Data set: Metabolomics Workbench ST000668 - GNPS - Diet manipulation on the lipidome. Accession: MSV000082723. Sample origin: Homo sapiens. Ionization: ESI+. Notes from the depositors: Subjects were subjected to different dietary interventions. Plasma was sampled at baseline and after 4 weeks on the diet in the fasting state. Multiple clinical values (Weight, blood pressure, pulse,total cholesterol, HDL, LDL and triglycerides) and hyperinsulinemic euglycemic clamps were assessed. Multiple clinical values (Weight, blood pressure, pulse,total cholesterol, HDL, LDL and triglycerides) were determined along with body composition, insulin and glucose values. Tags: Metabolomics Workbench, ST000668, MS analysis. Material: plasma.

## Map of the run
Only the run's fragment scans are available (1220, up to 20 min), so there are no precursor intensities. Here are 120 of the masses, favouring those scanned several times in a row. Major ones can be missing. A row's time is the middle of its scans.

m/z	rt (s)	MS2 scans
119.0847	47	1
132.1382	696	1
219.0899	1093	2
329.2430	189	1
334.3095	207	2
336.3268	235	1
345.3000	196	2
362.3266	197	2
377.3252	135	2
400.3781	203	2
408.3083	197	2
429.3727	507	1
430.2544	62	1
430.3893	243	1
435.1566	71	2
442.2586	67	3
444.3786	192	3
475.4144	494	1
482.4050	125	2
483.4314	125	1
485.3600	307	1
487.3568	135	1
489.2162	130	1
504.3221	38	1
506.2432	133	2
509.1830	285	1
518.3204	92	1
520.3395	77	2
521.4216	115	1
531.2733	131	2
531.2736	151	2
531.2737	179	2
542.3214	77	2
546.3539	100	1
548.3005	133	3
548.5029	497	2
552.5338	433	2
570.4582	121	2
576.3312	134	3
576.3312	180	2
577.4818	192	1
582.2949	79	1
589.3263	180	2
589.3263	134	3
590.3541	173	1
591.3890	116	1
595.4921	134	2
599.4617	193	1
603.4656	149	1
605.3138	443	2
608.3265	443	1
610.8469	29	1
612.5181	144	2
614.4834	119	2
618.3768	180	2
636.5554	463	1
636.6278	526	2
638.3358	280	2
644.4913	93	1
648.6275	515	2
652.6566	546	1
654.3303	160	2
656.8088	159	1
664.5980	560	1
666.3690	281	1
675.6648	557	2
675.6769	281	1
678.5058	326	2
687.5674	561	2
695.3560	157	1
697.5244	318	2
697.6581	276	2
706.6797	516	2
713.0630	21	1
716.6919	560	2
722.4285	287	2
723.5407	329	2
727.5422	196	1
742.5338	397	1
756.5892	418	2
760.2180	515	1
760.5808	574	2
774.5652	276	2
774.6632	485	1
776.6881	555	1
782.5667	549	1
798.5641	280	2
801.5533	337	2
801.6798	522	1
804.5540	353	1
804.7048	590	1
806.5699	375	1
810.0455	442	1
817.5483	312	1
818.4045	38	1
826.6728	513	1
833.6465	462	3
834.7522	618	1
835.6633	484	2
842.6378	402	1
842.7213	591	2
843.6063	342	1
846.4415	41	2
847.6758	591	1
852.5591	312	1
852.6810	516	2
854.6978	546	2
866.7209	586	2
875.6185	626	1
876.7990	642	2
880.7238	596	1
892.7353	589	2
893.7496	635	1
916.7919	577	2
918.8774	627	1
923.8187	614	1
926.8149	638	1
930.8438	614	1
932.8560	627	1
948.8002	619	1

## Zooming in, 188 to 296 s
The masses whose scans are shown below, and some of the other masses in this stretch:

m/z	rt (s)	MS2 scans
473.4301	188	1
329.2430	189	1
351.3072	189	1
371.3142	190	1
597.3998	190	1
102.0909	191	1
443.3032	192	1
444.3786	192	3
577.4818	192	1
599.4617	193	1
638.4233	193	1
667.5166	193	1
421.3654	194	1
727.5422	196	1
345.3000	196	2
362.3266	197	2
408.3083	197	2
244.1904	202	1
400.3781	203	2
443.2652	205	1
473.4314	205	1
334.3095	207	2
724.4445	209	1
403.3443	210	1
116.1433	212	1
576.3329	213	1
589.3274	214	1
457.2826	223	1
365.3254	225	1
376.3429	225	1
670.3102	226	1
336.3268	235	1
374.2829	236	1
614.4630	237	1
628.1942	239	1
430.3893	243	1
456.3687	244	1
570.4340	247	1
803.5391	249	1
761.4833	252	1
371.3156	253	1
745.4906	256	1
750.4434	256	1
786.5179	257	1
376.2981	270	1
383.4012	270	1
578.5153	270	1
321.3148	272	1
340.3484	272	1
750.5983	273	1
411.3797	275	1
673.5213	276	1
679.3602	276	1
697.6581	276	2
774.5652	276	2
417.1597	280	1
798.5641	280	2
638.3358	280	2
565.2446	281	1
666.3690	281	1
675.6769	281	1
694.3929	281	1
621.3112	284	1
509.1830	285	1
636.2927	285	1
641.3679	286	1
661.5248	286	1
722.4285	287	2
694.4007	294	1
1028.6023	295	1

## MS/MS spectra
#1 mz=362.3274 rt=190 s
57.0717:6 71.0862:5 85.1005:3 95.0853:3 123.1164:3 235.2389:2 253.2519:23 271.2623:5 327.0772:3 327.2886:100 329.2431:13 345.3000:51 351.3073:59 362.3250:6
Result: Likely the lipid MG 17:0 (C20H40O4, [M+NH4]+). (p = 0.80).
Peak formulas, by exact mass: 71.0862 = C5H11+; 253.2519 = C17H33O+; 271.2623 = C17H35O2+ (C3H9NO2 lost); 327.2886 = C20H39O3+ (H2O + NH3 lost); 345.3000 = C20H41O4+ (NH3 lost); 362.3250 = precursor

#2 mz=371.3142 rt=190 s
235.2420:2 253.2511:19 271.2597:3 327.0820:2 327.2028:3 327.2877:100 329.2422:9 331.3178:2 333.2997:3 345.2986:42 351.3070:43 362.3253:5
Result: Ion formula probably C22H43O4+. (p = 0.74).
Peak formulas, by exact mass: 253.2511 = C17H33O+ (C5H10O3 lost); 327.2877 = C20H39O3+ (C2H4O lost); 345.2986 = C20H41O4+ (C2H2 lost)

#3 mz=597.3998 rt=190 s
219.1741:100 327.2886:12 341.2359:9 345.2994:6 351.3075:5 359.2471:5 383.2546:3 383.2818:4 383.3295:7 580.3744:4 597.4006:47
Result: Tentatively Cn1c(=O)n(Cc2cc(C(C)(C)C)c(O)c(C(C)(C)C)c2)c(=O)n(Cc2cc(C(C)(C)C)c(O)c(C(C)(C)C)c2)c1=O (C34H49N3O5, [M+NH4]+). (p = 0.64). Likely class: Benzene and substituted derivatives.
Possible structures for C34H49N3O5 [M+NH4]+ (probability): Cn1c(=O)n(Cc2cc(C(C)(C)C)c(O)c(C(C)(C)C)c2)c(=O)n(Cc2cc(C(C)(C)C)c(O)c(C(C)(C)C)c2)c1=O, p=64%; not listed, p=36%
Peak formulas, by exact mass: 219.1741 = C15H23O+; 327.2886 = C20H39O3+; 359.2471 = C25H31N2+; 383.3295 = C27H43O+; 580.3744 = C34H50N3O5+ (NH3 lost); 597.4006 = precursor

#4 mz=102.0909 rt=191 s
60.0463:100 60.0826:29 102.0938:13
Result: Ion formula probably C5H12NO+. Some main peaks are unassigned, so the spectrum may be mixed.

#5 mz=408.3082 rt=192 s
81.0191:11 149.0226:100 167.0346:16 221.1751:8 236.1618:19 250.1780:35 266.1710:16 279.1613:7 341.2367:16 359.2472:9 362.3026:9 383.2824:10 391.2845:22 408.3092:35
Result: Composition C24H42NO4+; not identified further. (p = 0.99). Likely class: Benzene and substituted derivatives.
Peak formulas, by exact mass: 149.0226 = C8H5O3+; 167.0346 = C8H7O4+; 221.1751 = C11H25O4+ (C13H17N lost); 250.1780 = C15H24NO2+ (C9H18O2 lost); 362.3026 = C23H40NO2+ (CH2O2 lost); 391.2845 = C24H39O4+ (NH3 lost)

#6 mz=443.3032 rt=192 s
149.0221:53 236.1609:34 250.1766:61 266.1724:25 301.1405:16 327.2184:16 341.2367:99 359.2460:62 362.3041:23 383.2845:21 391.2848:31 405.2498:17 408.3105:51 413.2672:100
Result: Neutral losses: C2H4O2 to 383.2845.

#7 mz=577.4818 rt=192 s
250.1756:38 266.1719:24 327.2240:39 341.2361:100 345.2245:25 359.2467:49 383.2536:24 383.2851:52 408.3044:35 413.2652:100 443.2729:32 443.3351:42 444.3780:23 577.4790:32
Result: Ion formula probably C36H65O5+. A better scan would help confirm this. Some main peaks are unassigned, so the spectrum may be mixed.

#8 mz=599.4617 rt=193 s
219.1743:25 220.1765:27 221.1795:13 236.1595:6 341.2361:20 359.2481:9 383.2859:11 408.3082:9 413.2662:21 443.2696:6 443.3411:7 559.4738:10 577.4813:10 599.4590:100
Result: Ion formula probably C36H64NaO5+. This ion alone may not settle the call.

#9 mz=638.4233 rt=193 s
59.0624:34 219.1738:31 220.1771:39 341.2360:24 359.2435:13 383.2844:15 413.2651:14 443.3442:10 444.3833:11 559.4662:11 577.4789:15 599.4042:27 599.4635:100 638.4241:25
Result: Ion formula probably C36H56N5O5+. This ion alone may not settle the call. (p = 0.59).
Peak formulas, by exact mass: 219.1738 = C15H23O+; 220.1771 = C8H22N5O2+; 341.2360 = C22H31NO2+•; 359.2435 = C20H31N4O2+; 383.2844 = C25H37NO2+•; 413.2651 = C26H37O4+; 444.3833 = C29H50NO2+ (C7H6N4O3 lost); 599.4042 = C33H53N5O5+•; 638.4241 = precursor

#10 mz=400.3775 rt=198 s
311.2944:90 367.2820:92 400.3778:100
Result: Ion formula probably C24H50NO3+.

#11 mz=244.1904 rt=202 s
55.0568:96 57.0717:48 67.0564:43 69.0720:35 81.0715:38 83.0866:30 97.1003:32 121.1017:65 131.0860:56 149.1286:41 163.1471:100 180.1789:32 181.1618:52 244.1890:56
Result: Composition C13H26NO3+; not identified further. Some main peaks are unassigned, so the spectrum may be mixed.

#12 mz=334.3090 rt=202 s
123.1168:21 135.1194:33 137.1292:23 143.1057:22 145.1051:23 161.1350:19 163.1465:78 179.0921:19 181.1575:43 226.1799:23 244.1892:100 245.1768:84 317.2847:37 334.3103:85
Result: Ion formula probably C22H40NO+. Some main peaks are unassigned, so the spectrum may be mixed.

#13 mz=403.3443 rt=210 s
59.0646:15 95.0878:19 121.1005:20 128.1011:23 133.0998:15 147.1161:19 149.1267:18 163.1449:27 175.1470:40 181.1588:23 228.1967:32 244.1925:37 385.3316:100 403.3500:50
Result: Not annotated.

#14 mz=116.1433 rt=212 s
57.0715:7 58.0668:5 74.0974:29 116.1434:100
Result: Likely formula C7H17N ([M+H]+, ion C7H18N+). (p = 0.96).
Peak formulas, by exact mass: 74.0974 = C4H12N+ (C3H6 lost); 116.1434 = precursor

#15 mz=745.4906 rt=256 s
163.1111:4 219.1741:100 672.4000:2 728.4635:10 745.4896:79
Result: Tentatively CC(C)(C)c1cc(Cn2c(=O)n(Cc3cc(C(C)(C)C)c(O)c(C(C)(C)C)c3)c(=O)n(Cc3cc(C(C)(C)C)c(O)c(C(C)(C)C)c3)c2=O)ccc1O (C44H61N3O6, [M+NH4]+). (p = 0.67).
Possible structures for C44H61N3O6 [M+NH4]+ (probability): CC(C)(C)c1cc(Cn2c(=O)n(Cc3cc(C(C)(C)C)c(O)c(C(C)(C)C)c3)c(=O)n(Cc3cc(C(C)(C)C)c(O)c(C(C)(C)C)c3)c2=O)ccc1O, p=67%; not listed, p=33%
Peak formulas, by exact mass: 163.1111 = C11H15O+; 219.1741 = C15H23O+; 728.4635 = C44H62N3O6+ (NH3 lost); 745.4896 = precursor

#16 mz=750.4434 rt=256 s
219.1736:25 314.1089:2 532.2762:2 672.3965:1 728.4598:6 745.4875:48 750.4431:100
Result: Appears at about the same time as scan 15, and the two masses fit one molecule, C44H61N3O6, as [M+NH4]+ there and [M+Na]+ here. So this ion is probably C44H61N3NaO6+.

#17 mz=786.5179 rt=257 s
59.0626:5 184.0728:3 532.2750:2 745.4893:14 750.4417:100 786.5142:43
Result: Ion formula probably C46H68N5O6+. This ion alone may not settle the call. Some main peaks are unassigned, so the spectrum may be mixed.

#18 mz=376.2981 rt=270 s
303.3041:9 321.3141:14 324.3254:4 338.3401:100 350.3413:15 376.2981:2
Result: Ion formula probably C22H43KNO+. This ion alone may not settle the call. Some main peaks are unassigned, so the spectrum may be mixed.

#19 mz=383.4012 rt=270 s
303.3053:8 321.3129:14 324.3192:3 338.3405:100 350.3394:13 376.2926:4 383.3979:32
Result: Ion formula probably C24H51N2O+. A better scan would help confirm this. (p = 0.84).
Peak formulas, by exact mass: 338.3405 = C22H44NO+ (C2H7N lost); 383.3979 = precursor

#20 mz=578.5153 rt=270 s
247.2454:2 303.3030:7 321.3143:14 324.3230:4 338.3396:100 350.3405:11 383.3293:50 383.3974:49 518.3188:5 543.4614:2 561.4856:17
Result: Ion formula probably C36H68NO4+. A better scan would help confirm this. (p = 0.66).
Peak formulas, by exact mass: 303.3030 = C22H39+; 321.3143 = C22H41O+; 338.3396 = C22H44NO+; 350.3405 = C23H44NO+; 561.4856 = C36H65O4+ (NH3 lost)

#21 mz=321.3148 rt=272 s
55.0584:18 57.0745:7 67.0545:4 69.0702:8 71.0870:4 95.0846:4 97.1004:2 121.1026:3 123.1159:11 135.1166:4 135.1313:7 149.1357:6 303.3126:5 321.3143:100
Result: Ion formula probably C22H41O+.

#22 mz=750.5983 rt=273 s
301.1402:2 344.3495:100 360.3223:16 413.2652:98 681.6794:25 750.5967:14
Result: Tentative formulas, best first: C41H85NO8P+ 0.61. The first would be C41H84NO8P as [M+H]+. Under C41H85NO8P+: assigned product ions: 413.2652 C19H42O7P+, 344.3495 C21H46NO2+.

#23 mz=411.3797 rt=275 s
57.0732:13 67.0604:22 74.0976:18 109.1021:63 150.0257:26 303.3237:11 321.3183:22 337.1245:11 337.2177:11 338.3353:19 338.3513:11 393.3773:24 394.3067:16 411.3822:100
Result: Ion formula probably C26H51O3+. A better scan would help confirm this.

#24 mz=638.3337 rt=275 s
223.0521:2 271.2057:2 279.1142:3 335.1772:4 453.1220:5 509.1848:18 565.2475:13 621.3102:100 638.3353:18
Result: Ion formula probably C33H54NO7P2+. (p = 0.59).
Possible structures for C33H50O7P2 [M+NH4]+ (probability): CC(C)(C)c1ccc(OP2OCC3(CO2)COP(=O)(Oc2ccc(C(C)(C)C)cc2C(C)(C)C)OC3)c(C(C)(C)C)c1, p=39%; not listed, p=61%
Peak formulas, by exact mass: 453.1220 = C21H27O7P2+ (C12H27N lost); 509.1848 = C25H35O7P2+ (C8H19N lost); 565.2475 = C29H43O7P2+ (C4H11N lost); 621.3102 = C33H51O7P2+ (NH3 lost); 638.3353 = precursor

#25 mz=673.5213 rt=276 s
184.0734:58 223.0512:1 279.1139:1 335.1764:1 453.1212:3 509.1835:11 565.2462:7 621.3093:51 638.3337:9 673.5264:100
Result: Likely formula C37H73N2O6P ([M+H]+, ion C37H74N2O6P+).

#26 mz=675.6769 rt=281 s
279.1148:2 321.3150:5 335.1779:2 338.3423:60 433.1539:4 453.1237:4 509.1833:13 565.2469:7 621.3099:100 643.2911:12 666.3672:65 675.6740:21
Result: Composition C44H87N2O2+; not identified further. Some main peaks are unassigned, so the spectrum may be mixed.

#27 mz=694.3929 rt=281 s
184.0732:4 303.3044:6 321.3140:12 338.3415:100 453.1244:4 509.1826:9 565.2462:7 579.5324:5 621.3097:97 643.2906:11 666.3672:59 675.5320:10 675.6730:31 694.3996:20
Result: Tentative formulas, best first: C40H56NO9+ 0.15.

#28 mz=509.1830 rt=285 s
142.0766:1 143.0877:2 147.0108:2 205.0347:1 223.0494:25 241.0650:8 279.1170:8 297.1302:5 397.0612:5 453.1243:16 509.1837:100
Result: Likely metal adduct ion. (p = 0.66)

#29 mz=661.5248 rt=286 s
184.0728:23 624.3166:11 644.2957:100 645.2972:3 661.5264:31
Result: Composition C36H74N2O6P+; not identified further. Some main peaks are unassigned, so the spectrum may be mixed.

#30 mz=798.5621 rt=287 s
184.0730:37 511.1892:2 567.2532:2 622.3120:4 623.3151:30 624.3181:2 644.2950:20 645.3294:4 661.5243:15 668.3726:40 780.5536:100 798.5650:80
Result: Likely formula C44H80NO9P ([M+H]+, ion C44H81NO9P+). (p = 0.84). Likely class: Glycerophospholipids. A better scan would help confirm this.
Peak formulas, by exact mass: 184.0730 = C5H15NO4P+; 780.5536 = C44H79NO8P+ (H2O lost); 798.5650 = precursor

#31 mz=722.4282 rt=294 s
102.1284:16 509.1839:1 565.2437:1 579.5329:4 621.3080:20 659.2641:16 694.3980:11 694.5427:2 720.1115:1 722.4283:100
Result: Neutral losses: C2H4 to 694.3980. By mass alone: 102.1284 C6H16N+.

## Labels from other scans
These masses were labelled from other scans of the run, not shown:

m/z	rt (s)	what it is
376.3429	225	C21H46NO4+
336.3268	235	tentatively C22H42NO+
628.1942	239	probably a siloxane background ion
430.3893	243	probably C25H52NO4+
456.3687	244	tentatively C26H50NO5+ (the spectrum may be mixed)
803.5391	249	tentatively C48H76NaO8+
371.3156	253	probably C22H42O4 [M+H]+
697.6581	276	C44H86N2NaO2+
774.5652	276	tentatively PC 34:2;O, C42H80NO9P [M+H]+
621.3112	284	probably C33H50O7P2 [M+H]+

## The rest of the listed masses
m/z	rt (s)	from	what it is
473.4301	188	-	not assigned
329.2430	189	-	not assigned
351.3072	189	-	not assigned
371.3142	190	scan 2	tentatively C22H43O4+
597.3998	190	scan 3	tentatively Cn1c(=O)n(Cc2cc(C(C)(C)C)c(O)c(C(C)(C)C)c2)c(=O)n(Cc2cc(C(C)(C)C)c(O)c(C(C)(C)C)c2)c1=O, C34H49N3O5 [M+NH4]+, usually a lab contaminant
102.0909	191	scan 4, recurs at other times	tentatively C5H12NO+ (the spectrum may be mixed) (perhaps background, or a peak's tail)
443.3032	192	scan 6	not assigned
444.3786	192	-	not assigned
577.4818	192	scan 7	tentatively C36H65O5+ (the spectrum may be mixed)
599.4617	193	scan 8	tentatively C36H64NaO5+
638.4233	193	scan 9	tentatively C36H56N5O5+
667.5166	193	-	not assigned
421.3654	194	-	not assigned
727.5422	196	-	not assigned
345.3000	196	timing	probably [M+H]+ of the molecule that gives 362.3266 (likely MG 17:0)
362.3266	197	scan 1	likely MG 17:0, C20H40O4 [M+NH4]+
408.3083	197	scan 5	C24H42NO4+
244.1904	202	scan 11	probably C13H26NO3+ (the spectrum may be mixed)
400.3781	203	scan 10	tentatively C24H50NO3+
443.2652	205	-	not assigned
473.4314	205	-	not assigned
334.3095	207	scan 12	tentatively C22H40NO+ (the spectrum may be mixed)
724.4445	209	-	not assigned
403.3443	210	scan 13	not assigned
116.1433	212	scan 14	probably C7H17N [M+H]+
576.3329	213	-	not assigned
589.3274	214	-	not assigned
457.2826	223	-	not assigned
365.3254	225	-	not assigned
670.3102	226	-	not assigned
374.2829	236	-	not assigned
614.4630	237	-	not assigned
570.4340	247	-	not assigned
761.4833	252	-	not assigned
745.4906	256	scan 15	tentatively CC(C)(C)c1cc(Cn2c(=O)n(Cc3cc(C(C)(C)C)c(O)c(C(C)(C)C)c3)c(=O)n(Cc3cc(C(C)(C)C)c(O)c(C(C)(C)C)c3)c2=O)ccc1O, C44H61N3O6 [M+NH4]+, usually a lab contaminant
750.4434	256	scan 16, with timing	probably [M+Na]+ of the molecule that gives 745.4906 (C44H61N3O6), usually a lab contaminant
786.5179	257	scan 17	tentatively C46H68N5O6+ (the spectrum may be mixed)
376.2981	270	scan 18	tentatively C22H43KNO+ (the spectrum may be mixed)
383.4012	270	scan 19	tentatively C24H51N2O+
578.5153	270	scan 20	tentatively C36H68NO4+
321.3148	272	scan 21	tentatively C22H41O+
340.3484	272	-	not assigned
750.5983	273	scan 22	not assigned
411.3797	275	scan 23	tentatively C26H51O3+
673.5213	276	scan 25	probably C37H73N2O6P [M+H]+
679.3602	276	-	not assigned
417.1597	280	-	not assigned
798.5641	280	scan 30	probably C44H80NO9P [M+H]+
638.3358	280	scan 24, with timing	probably [M+NH4]+ of the molecule that gives 621.3112 (C33H50O7P2)
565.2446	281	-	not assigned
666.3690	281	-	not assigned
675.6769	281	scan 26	probably C44H87N2O2+ (the spectrum may be mixed)
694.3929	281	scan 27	not assigned
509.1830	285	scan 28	probably a metal adduct ion
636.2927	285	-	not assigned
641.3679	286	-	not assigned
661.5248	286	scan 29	probably C36H74N2O6P+ (the spectrum may be mixed)
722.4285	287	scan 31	not assigned
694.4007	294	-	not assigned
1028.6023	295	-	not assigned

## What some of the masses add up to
- At 197 s, 2 masses probably come from one molecule, likely MG 17:0 (C20H40O4): 362.3266 [M+NH4]+ and 345.3000 [M+H]+.
- At 256 s, 2 masses probably come from one molecule, tentatively CC(C)(C)c1cc(Cn2c(=O)n(Cc3cc(C(C)(C)C)c(O)c(C(C)(C)C)c3)c(=O)n(Cc3cc(C(C)(C)C)c(O)c(C(C)(C)C)c3)c2=O)ccc1O (C44H61N3O6), usually a lab contaminant: 745.4906 [M+NH4]+ and 750.4434 [M+Na]+.
- At 284 s, 2 masses probably come from one molecule, C33H50O7P2: 621.3112 [M+H]+ and 638.3358 [M+NH4]+.